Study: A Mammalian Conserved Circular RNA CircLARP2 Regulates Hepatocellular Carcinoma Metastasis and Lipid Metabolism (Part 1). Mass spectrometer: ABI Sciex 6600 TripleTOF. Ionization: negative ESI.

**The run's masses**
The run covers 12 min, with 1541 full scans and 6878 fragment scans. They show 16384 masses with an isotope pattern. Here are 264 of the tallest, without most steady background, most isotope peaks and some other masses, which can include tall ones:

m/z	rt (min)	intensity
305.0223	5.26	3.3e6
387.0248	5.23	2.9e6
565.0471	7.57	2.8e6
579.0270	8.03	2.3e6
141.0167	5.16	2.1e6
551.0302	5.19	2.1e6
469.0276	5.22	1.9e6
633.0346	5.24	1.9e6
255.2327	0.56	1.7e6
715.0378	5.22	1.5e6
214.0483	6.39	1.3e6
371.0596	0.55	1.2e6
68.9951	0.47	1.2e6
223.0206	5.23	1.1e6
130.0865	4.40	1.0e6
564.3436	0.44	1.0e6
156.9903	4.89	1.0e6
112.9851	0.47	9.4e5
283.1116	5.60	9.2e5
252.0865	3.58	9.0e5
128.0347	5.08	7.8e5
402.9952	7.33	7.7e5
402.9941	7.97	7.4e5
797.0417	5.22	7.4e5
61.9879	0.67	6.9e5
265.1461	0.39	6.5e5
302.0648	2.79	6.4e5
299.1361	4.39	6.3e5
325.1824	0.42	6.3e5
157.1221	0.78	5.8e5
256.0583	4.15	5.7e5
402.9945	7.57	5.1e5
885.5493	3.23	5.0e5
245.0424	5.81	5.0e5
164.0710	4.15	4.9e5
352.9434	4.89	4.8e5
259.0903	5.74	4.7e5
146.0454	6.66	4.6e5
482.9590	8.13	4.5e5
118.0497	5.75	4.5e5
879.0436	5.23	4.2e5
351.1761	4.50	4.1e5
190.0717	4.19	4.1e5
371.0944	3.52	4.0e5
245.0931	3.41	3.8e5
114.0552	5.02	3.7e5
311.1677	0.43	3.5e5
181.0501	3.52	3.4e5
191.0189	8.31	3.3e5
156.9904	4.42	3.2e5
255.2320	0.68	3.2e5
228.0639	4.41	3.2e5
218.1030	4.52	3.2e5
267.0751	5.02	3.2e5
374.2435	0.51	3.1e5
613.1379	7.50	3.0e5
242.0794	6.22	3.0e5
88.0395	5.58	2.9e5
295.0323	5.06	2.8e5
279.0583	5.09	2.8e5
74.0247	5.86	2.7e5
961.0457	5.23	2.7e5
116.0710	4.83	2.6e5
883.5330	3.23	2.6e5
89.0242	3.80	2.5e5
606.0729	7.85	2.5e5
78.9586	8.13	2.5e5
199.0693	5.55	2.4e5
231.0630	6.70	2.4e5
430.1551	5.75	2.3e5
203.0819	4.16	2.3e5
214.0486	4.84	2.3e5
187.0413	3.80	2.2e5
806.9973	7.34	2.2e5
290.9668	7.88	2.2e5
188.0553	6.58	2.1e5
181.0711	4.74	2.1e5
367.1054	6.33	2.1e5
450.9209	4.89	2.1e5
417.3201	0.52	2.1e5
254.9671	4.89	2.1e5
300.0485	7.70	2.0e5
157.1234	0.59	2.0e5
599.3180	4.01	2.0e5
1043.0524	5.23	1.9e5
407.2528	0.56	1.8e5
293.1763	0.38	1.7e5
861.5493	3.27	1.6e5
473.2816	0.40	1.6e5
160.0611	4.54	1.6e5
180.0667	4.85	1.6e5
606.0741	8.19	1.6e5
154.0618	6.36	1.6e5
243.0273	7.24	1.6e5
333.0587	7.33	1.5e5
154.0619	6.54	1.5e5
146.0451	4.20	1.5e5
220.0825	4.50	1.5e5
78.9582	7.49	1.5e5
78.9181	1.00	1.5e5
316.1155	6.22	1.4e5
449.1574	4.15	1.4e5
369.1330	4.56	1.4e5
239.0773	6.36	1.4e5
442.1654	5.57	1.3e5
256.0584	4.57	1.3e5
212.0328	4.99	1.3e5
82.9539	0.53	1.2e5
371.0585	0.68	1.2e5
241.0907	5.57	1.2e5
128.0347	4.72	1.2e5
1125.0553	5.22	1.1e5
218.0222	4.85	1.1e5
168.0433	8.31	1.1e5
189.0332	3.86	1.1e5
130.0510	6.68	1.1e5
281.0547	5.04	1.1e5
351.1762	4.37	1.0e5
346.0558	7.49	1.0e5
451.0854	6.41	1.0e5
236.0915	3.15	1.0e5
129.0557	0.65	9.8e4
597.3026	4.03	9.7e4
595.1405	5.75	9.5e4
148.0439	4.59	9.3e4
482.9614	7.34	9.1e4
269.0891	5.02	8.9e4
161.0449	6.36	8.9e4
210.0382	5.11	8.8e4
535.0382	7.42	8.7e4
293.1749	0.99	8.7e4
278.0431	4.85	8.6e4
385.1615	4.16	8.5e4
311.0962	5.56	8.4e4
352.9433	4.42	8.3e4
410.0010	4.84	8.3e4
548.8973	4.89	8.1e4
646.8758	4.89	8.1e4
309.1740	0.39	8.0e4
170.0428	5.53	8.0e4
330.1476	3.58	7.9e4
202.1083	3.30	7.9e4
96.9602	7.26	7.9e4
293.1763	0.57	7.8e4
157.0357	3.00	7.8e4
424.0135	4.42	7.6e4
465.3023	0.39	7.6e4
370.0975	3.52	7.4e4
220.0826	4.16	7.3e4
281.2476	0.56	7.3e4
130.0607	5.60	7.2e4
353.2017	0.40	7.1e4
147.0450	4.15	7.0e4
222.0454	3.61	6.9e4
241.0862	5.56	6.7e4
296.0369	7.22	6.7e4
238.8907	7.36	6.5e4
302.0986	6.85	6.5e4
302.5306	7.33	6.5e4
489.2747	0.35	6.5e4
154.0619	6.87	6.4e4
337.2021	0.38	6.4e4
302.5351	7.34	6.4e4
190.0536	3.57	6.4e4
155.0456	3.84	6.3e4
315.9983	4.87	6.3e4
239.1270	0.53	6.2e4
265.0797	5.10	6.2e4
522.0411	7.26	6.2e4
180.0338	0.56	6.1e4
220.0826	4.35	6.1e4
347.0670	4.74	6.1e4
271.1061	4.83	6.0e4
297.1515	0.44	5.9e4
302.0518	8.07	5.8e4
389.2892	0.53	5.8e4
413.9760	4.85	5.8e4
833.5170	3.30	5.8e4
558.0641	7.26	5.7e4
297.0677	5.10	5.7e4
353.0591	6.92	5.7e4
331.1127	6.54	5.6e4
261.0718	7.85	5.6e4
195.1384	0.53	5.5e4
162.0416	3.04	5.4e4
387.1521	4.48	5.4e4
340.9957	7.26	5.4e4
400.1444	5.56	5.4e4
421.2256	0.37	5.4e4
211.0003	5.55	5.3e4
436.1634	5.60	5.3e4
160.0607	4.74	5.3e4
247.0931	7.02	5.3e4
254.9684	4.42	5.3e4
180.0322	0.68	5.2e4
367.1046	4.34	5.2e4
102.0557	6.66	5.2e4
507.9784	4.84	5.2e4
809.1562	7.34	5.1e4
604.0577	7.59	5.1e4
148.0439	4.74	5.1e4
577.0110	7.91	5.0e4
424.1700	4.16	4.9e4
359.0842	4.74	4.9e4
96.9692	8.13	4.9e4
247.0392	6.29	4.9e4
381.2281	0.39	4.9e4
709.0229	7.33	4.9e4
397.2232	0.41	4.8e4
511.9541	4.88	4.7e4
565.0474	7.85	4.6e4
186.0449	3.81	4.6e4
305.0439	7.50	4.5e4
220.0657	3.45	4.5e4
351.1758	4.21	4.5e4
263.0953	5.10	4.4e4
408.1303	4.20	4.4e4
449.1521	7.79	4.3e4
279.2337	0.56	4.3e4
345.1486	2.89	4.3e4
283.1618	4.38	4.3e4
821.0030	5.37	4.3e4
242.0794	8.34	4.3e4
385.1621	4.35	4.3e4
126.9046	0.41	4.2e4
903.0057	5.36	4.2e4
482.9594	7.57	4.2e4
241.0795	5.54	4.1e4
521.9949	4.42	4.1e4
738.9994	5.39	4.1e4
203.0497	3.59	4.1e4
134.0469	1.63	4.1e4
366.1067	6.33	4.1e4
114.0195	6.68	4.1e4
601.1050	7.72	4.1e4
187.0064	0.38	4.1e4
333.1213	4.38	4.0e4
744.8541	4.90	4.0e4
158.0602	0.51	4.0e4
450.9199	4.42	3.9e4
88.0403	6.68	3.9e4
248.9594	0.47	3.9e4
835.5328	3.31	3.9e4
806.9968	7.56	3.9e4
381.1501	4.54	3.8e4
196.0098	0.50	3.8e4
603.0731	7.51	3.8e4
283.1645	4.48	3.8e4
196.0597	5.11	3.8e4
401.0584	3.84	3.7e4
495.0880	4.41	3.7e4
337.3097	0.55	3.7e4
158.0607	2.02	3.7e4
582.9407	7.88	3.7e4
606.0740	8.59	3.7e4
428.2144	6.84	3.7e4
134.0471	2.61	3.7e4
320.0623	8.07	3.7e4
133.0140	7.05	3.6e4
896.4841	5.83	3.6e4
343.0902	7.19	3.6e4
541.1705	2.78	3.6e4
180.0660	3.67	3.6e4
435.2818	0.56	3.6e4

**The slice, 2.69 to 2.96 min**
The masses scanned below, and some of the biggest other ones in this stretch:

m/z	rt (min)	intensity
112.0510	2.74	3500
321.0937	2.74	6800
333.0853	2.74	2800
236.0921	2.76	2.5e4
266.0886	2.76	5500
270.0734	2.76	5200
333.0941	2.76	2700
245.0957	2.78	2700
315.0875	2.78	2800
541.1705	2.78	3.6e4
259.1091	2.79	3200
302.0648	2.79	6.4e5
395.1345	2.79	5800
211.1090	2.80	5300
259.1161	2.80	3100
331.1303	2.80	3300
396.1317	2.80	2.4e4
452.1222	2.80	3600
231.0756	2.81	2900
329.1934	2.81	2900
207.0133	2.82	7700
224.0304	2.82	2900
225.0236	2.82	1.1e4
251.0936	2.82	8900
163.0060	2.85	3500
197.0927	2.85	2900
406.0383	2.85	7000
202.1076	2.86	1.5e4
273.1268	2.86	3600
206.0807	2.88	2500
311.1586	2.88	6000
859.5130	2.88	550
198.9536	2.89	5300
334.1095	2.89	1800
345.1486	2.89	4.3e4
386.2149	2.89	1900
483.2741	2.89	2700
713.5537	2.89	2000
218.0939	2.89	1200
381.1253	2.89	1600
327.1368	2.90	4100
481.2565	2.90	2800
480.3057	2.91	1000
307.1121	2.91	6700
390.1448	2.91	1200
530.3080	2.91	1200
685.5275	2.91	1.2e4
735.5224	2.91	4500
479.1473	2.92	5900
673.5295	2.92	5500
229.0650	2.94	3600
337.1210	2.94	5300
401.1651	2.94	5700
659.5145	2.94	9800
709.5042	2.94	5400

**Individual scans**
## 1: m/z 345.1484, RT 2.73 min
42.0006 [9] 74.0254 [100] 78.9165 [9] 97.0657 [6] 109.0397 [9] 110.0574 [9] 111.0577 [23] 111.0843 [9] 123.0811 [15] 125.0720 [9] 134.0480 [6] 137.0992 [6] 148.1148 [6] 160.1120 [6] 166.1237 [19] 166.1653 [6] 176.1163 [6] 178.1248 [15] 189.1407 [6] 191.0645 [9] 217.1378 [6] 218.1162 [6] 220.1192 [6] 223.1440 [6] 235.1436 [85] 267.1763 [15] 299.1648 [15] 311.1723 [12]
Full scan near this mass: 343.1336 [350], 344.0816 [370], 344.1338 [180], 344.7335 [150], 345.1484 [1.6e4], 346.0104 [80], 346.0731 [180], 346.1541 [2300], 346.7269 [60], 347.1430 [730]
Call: Low-mass fragments fit 111.0577 C5H7N2O-, 74.0254 C2H4NO2-. Often a marker: 74.0254 (glycinate); isomers are possible.

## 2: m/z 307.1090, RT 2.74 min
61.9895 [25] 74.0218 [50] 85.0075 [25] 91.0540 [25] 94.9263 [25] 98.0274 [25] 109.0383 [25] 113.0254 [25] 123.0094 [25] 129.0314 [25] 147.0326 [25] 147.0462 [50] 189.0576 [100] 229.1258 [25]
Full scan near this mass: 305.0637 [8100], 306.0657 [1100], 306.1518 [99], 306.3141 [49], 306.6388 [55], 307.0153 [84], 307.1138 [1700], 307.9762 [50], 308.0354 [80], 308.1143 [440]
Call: Best ion formula, uncertain: C15H19N2O3S-. A better scan would help confirm this. Confidence 0.82.
Assigned peaks:
  189.0576 C8H13O3S-
  147.0462 C9H7O2-
  129.0314 C4H5N2O3-
  113.0254 C5H5O3-
  91.0540 C7H7-

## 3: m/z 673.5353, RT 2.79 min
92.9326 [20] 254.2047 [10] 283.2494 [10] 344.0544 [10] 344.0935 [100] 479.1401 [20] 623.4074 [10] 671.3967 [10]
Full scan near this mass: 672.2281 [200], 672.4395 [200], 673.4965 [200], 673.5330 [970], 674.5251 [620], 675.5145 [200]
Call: Best ion formula, uncertain: C37H74N2O6P-. A better scan would help confirm this.

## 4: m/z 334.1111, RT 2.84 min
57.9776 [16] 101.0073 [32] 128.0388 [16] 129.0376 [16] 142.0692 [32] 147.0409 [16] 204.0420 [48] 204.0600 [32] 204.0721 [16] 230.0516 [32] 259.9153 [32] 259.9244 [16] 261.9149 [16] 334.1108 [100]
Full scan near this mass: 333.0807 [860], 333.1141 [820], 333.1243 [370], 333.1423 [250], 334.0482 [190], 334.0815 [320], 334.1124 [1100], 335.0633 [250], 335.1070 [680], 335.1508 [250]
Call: Best ion formula, uncertain: C20H16NO4-. A better scan would help confirm this. Much of the strong signal is not assigned to this ion.

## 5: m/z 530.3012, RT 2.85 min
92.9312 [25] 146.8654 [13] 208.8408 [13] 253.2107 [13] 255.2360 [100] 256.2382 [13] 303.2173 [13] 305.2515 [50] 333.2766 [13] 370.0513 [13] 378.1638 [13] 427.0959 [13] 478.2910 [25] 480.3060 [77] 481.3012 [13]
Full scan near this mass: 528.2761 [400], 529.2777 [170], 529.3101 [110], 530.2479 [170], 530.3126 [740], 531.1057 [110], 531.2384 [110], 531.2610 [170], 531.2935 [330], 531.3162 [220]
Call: Composition C24H50ClNO7P-; not identified further. A better scan would help confirm this.

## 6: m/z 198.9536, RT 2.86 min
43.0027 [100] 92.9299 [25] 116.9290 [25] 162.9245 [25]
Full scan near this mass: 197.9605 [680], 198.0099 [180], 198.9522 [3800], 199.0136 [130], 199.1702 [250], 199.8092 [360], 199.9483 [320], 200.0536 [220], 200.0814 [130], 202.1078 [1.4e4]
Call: Likely inorganic or metal-containing ion. A better scan would help confirm this. Confidence 0.78.

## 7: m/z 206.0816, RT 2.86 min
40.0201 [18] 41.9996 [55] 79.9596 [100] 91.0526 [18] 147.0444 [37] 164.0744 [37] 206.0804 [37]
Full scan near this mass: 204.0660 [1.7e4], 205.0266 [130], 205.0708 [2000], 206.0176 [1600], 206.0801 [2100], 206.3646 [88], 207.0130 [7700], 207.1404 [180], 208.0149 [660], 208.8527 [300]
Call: Best ion formula, uncertain: C11H12NO3-. Much of the strong signal is not assigned to this ion.

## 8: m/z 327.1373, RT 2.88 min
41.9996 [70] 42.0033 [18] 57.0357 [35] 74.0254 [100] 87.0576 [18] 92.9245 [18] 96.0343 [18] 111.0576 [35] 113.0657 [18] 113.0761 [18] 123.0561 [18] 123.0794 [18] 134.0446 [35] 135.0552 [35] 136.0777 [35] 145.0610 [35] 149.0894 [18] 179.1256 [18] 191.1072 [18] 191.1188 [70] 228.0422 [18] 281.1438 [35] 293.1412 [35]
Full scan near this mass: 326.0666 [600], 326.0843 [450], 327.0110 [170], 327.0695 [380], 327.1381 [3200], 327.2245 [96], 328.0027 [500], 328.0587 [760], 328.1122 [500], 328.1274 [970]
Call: Low-mass fragments fit 111.0576 C5H7N2O-, 87.0576 C3H7N2O-, 74.0254 C2H4NO2-, 57.0357 C3H5O-. Often a marker: 74.0254 (glycinate); isomers are possible.

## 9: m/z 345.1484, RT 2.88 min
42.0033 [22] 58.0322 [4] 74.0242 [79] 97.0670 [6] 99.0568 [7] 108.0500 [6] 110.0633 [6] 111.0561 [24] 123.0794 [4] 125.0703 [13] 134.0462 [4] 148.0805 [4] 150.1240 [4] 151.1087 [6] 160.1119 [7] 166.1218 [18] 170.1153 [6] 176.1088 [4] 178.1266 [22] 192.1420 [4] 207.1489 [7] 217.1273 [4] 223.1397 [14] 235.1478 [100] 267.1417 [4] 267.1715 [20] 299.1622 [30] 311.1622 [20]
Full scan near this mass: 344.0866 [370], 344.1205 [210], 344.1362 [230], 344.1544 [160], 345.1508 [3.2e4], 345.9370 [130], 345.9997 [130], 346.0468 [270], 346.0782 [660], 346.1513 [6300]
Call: Mass differences fit H2S to 311.1622. Low-mass fragments fit 99.0568 C4H7N2O-, 97.0670 C6H9O-, 74.0242 C2H4NO2-. Often a marker: 74.0242 (glycinate); isomers are possible. Formula candidates: C15H25N2O5S-, score 0.15.

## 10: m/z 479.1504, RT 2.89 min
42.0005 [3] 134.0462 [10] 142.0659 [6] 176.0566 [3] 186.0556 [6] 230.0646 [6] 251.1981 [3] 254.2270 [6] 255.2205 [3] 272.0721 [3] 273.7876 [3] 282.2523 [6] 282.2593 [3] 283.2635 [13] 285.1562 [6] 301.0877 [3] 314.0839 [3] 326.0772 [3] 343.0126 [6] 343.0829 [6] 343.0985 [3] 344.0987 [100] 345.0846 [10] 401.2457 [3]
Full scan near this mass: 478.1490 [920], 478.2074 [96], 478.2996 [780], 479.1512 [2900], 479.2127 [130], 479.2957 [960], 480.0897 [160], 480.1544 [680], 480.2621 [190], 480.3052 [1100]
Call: Formula candidates: C22H27N2O8S-, score 0.12.

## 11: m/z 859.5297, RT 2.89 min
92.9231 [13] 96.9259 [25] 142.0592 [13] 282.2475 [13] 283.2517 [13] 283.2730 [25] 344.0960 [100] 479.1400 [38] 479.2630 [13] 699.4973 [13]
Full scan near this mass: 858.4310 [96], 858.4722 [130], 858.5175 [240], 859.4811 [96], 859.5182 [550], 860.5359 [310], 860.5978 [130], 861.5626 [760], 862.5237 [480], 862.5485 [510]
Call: Best ion formula, uncertain: C45H80O13P-. A better scan would help confirm this.

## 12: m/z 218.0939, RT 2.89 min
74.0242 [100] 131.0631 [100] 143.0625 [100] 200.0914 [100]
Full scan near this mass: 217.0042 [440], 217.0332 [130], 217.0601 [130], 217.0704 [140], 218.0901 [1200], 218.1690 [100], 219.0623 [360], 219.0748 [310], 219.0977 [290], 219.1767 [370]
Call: Best ion formula, uncertain: C11H12N3O2-. Confidence 0.54.
Assigned peaks:
  143.0625 C9H7N2- (loss of C2H5NO2)
  74.0242 C2H4NO2-

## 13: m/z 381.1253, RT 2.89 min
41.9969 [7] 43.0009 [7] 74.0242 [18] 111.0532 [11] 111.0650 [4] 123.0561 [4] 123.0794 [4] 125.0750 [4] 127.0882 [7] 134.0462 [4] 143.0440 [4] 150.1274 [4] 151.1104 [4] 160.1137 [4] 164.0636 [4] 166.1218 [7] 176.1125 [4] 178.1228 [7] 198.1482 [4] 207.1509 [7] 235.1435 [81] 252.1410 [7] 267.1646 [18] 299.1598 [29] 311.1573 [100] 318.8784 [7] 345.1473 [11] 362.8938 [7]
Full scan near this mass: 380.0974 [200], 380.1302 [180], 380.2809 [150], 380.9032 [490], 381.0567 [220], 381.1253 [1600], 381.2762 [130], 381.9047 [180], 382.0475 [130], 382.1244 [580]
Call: Mass differences fit HCl to 345.1473. Low-mass fragments fit 74.0242 C2H4NO2-. Often a marker: 74.0242 (glycinate); isomers are possible.

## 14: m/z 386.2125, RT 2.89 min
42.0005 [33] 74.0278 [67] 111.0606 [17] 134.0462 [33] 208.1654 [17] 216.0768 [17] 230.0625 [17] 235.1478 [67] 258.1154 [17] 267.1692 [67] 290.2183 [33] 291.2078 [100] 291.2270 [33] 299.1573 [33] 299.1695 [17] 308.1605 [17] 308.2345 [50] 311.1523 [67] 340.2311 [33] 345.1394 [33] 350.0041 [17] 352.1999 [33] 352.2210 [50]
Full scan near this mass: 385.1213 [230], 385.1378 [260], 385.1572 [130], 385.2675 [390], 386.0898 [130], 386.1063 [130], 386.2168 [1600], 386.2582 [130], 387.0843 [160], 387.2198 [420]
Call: C18H32N3O4S-; most likely C18H33N3O4S as [M-H]-. No structure assigned. Confidence 0.82. Class: Carboxylic acids and derivatives. A better scan would help confirm this.
Assigned peaks:
  352.2210 C18H30N3O4- (loss of H2S)
  308.2345 C17H30N3O2- (loss of CH2O2S)
  308.1605 C15H22N3O4-
  299.1695 C16H27O3S- (loss of C2H5N3O)
  291.2078 C17H27N2O2- (loss of CH5NO2S)
  290.2183 C15H32NO2S- (loss of C3N2O2)
  267.1692 C14H23N2O3-
  258.1154 C12H20NO3S-
  235.1478 C10H23N2O2S-
  208.1654 C8H22N3O3-
  134.0462 C4H8NO4-

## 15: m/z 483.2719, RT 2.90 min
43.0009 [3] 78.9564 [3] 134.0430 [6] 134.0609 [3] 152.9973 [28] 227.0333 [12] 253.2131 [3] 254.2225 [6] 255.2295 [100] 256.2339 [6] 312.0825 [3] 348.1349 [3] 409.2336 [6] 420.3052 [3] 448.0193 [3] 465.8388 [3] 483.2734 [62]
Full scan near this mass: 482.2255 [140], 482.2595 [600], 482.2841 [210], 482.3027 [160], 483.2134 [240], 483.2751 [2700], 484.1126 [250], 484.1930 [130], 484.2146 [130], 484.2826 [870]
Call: LPG 16:0, C22H45O9P, [M-H]-; lysophosphatidylglycerol by its class-specific fragments. The spectrum gives chain length, not branching or attachment site.
Assigned peaks:
  483.2734 C22H44O9P- precursor
  409.2336 C19H38O7P- (loss of C3H6O2)
  152.9973 C3H6O5P-

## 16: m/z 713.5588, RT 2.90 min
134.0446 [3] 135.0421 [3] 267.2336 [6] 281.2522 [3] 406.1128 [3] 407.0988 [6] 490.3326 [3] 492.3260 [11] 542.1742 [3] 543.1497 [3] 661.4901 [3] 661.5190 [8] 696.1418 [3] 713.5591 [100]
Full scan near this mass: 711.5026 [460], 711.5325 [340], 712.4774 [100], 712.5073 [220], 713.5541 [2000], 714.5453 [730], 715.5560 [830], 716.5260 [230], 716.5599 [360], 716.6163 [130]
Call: Best ion formula, uncertain: C40H78N2O6P-. This ion alone may not settle the call.

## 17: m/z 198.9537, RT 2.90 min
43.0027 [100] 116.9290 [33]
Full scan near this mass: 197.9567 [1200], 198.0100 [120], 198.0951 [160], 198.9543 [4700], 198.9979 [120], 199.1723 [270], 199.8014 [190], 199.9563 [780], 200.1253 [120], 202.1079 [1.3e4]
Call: Likely inorganic or metal-containing ion. A better scan would help confirm this. Confidence 0.78.

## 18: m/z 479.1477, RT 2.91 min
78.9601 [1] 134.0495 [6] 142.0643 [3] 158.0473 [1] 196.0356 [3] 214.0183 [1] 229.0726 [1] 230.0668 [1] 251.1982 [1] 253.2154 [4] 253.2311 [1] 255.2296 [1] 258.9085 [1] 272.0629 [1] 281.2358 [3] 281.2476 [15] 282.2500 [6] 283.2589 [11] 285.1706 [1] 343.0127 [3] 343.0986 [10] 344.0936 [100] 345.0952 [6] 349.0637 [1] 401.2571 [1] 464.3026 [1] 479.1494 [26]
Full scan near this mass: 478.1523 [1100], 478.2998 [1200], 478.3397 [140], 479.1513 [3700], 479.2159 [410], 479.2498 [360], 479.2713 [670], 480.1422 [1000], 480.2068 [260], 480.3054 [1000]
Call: Best ion formula, uncertain: C30H23O6-. May be an in-source fragment. Much of the strong signal is not assigned to this ion.

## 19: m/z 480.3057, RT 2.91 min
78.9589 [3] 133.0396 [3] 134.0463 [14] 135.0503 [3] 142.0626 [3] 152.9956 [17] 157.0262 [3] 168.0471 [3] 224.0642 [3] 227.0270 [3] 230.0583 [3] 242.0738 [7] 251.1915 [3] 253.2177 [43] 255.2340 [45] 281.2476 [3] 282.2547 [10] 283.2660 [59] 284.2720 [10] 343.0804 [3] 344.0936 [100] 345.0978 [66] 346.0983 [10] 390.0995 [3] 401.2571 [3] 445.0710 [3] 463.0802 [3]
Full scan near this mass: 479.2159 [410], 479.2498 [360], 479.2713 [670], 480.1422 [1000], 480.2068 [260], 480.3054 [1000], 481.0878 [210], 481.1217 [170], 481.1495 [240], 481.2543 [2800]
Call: C23H47NO7P-; most likely C23H48NO7P as [M-H]-. No structure assigned. Confidence 0.77. Class: Glycerophospholipids. A better scan would help confirm this. The spectrum may be mixed.
Assigned peaks:
  283.2660 C18H35O2-
  255.2340 C16H31O2-
  253.2177 C16H29O2-
  152.9956 C3H6O5P-
  134.0463 C4H8NO4-
Chance of each structure for C23H48NO7P [M-H]-:
  CCCCCCCCCCCCCCCC(=O)OCC(O)COP(=O)(O)OCCN(C)C (28%)
  CCCCCCCCCCCCCCCC(=O)OC(COCC)COP(=O)(O)OCCN (9%)
  CCCCCCCCCCCCCCCC(=O)OCC(CO)OP(=O)(O)OCCN(C)C (3%)
  something else (60%)

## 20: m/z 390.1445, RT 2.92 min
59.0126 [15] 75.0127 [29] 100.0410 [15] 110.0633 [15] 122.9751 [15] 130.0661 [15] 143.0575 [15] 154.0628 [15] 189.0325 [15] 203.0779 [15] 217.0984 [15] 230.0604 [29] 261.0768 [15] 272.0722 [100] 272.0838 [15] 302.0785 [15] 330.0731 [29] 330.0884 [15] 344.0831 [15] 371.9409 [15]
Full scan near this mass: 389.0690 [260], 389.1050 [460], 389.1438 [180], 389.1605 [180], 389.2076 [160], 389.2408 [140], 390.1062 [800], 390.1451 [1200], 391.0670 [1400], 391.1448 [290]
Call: Low-mass fragments fit 100.0410 C4H6NO2-, 59.0126 C2H3O2-. The spectrum may be mixed.

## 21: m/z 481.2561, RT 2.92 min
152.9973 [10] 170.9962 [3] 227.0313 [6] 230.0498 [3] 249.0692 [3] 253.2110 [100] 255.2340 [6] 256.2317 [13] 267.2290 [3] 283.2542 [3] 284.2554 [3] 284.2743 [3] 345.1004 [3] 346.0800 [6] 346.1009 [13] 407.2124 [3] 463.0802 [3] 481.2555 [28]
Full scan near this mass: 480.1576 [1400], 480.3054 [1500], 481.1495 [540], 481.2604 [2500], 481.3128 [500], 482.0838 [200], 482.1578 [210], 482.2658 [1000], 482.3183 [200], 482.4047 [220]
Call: Likely the lipid LPG 16:1 (C22H43O9P, [M-H]-). Confidence 0.82.
Assigned peaks:
  481.2555 C22H42O9P- precursor
  255.2340 C16H31O2-
  227.0313 C6H12O7P-
  152.9973 C3H6O5P-

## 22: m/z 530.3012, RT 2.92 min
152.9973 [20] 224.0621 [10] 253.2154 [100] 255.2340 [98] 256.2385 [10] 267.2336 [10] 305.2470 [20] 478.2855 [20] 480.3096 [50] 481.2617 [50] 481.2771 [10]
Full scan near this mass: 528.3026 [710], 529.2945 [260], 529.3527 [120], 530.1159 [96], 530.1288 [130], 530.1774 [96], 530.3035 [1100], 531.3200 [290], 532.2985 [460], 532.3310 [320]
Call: Tentatively the lipid LPC 16:0 (C24H50NO7P, [M+Cl]-). Confidence 0.62.
Assigned peaks:
  267.2336 C17H31O2-
  255.2340 C16H31O2-
  253.2154 C16H29O2-

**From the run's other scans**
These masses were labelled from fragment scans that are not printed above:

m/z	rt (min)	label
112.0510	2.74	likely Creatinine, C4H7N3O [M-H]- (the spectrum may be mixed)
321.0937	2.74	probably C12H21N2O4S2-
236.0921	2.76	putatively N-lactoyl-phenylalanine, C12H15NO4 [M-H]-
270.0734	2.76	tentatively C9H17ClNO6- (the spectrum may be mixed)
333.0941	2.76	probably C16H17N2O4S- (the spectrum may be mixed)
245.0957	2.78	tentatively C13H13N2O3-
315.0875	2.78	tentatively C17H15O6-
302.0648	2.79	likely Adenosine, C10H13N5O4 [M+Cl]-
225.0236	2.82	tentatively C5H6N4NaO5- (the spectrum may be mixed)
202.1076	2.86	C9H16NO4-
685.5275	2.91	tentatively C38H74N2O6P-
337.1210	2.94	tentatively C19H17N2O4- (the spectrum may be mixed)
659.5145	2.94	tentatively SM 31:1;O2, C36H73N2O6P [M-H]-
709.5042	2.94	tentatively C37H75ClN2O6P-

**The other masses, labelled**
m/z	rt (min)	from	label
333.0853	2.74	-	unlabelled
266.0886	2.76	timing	probably [M-H]- of the molecule that gives 302.0648 (likely Adenosine)
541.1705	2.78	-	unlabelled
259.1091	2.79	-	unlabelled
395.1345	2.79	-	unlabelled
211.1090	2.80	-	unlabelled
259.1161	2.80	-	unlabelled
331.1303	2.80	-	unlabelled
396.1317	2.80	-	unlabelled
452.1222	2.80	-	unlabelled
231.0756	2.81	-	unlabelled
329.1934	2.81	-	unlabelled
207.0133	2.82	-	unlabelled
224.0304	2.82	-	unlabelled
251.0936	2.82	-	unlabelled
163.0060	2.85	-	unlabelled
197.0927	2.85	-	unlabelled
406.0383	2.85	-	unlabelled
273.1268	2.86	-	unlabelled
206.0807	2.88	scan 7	tentatively C11H12NO3- (the spectrum may be mixed)
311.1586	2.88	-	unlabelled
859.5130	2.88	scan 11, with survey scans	probably an isotope peak of 857.5084, and not the ion that its scan alone suggests
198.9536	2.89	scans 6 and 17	probably an inorganic or metal-containing ion
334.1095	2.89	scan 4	tentatively C20H16NO4- (the spectrum may be mixed)
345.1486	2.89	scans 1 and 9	unlabelled
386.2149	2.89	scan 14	probably C18H33N3O4S [M-H]-
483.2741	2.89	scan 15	LPG 16:0, C22H45O9P [M-H]-
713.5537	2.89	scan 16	tentatively C40H78N2O6P-
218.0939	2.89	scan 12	tentatively C11H12N3O2-
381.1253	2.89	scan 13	unlabelled
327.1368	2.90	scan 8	unlabelled
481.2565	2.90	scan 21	likely LPG 16:1, C22H43O9P [M-H]-
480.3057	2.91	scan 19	probably C23H48NO7P [M-H]- (the spectrum may be mixed)
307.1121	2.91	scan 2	tentatively C15H19N2O3S-
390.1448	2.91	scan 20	unlabelled
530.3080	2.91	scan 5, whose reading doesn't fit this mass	unlabelled
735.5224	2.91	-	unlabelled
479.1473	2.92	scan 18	tentatively C30H23O6- (the spectrum may be mixed)
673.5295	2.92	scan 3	tentatively C37H74N2O6P-
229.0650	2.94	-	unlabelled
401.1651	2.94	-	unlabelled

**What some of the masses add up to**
- At 2.79 min, 2 masses probably come from one molecule, likely Adenosine (C10H13N5O4): 302.0648 [M+Cl]- and 266.0886 [M-H]-.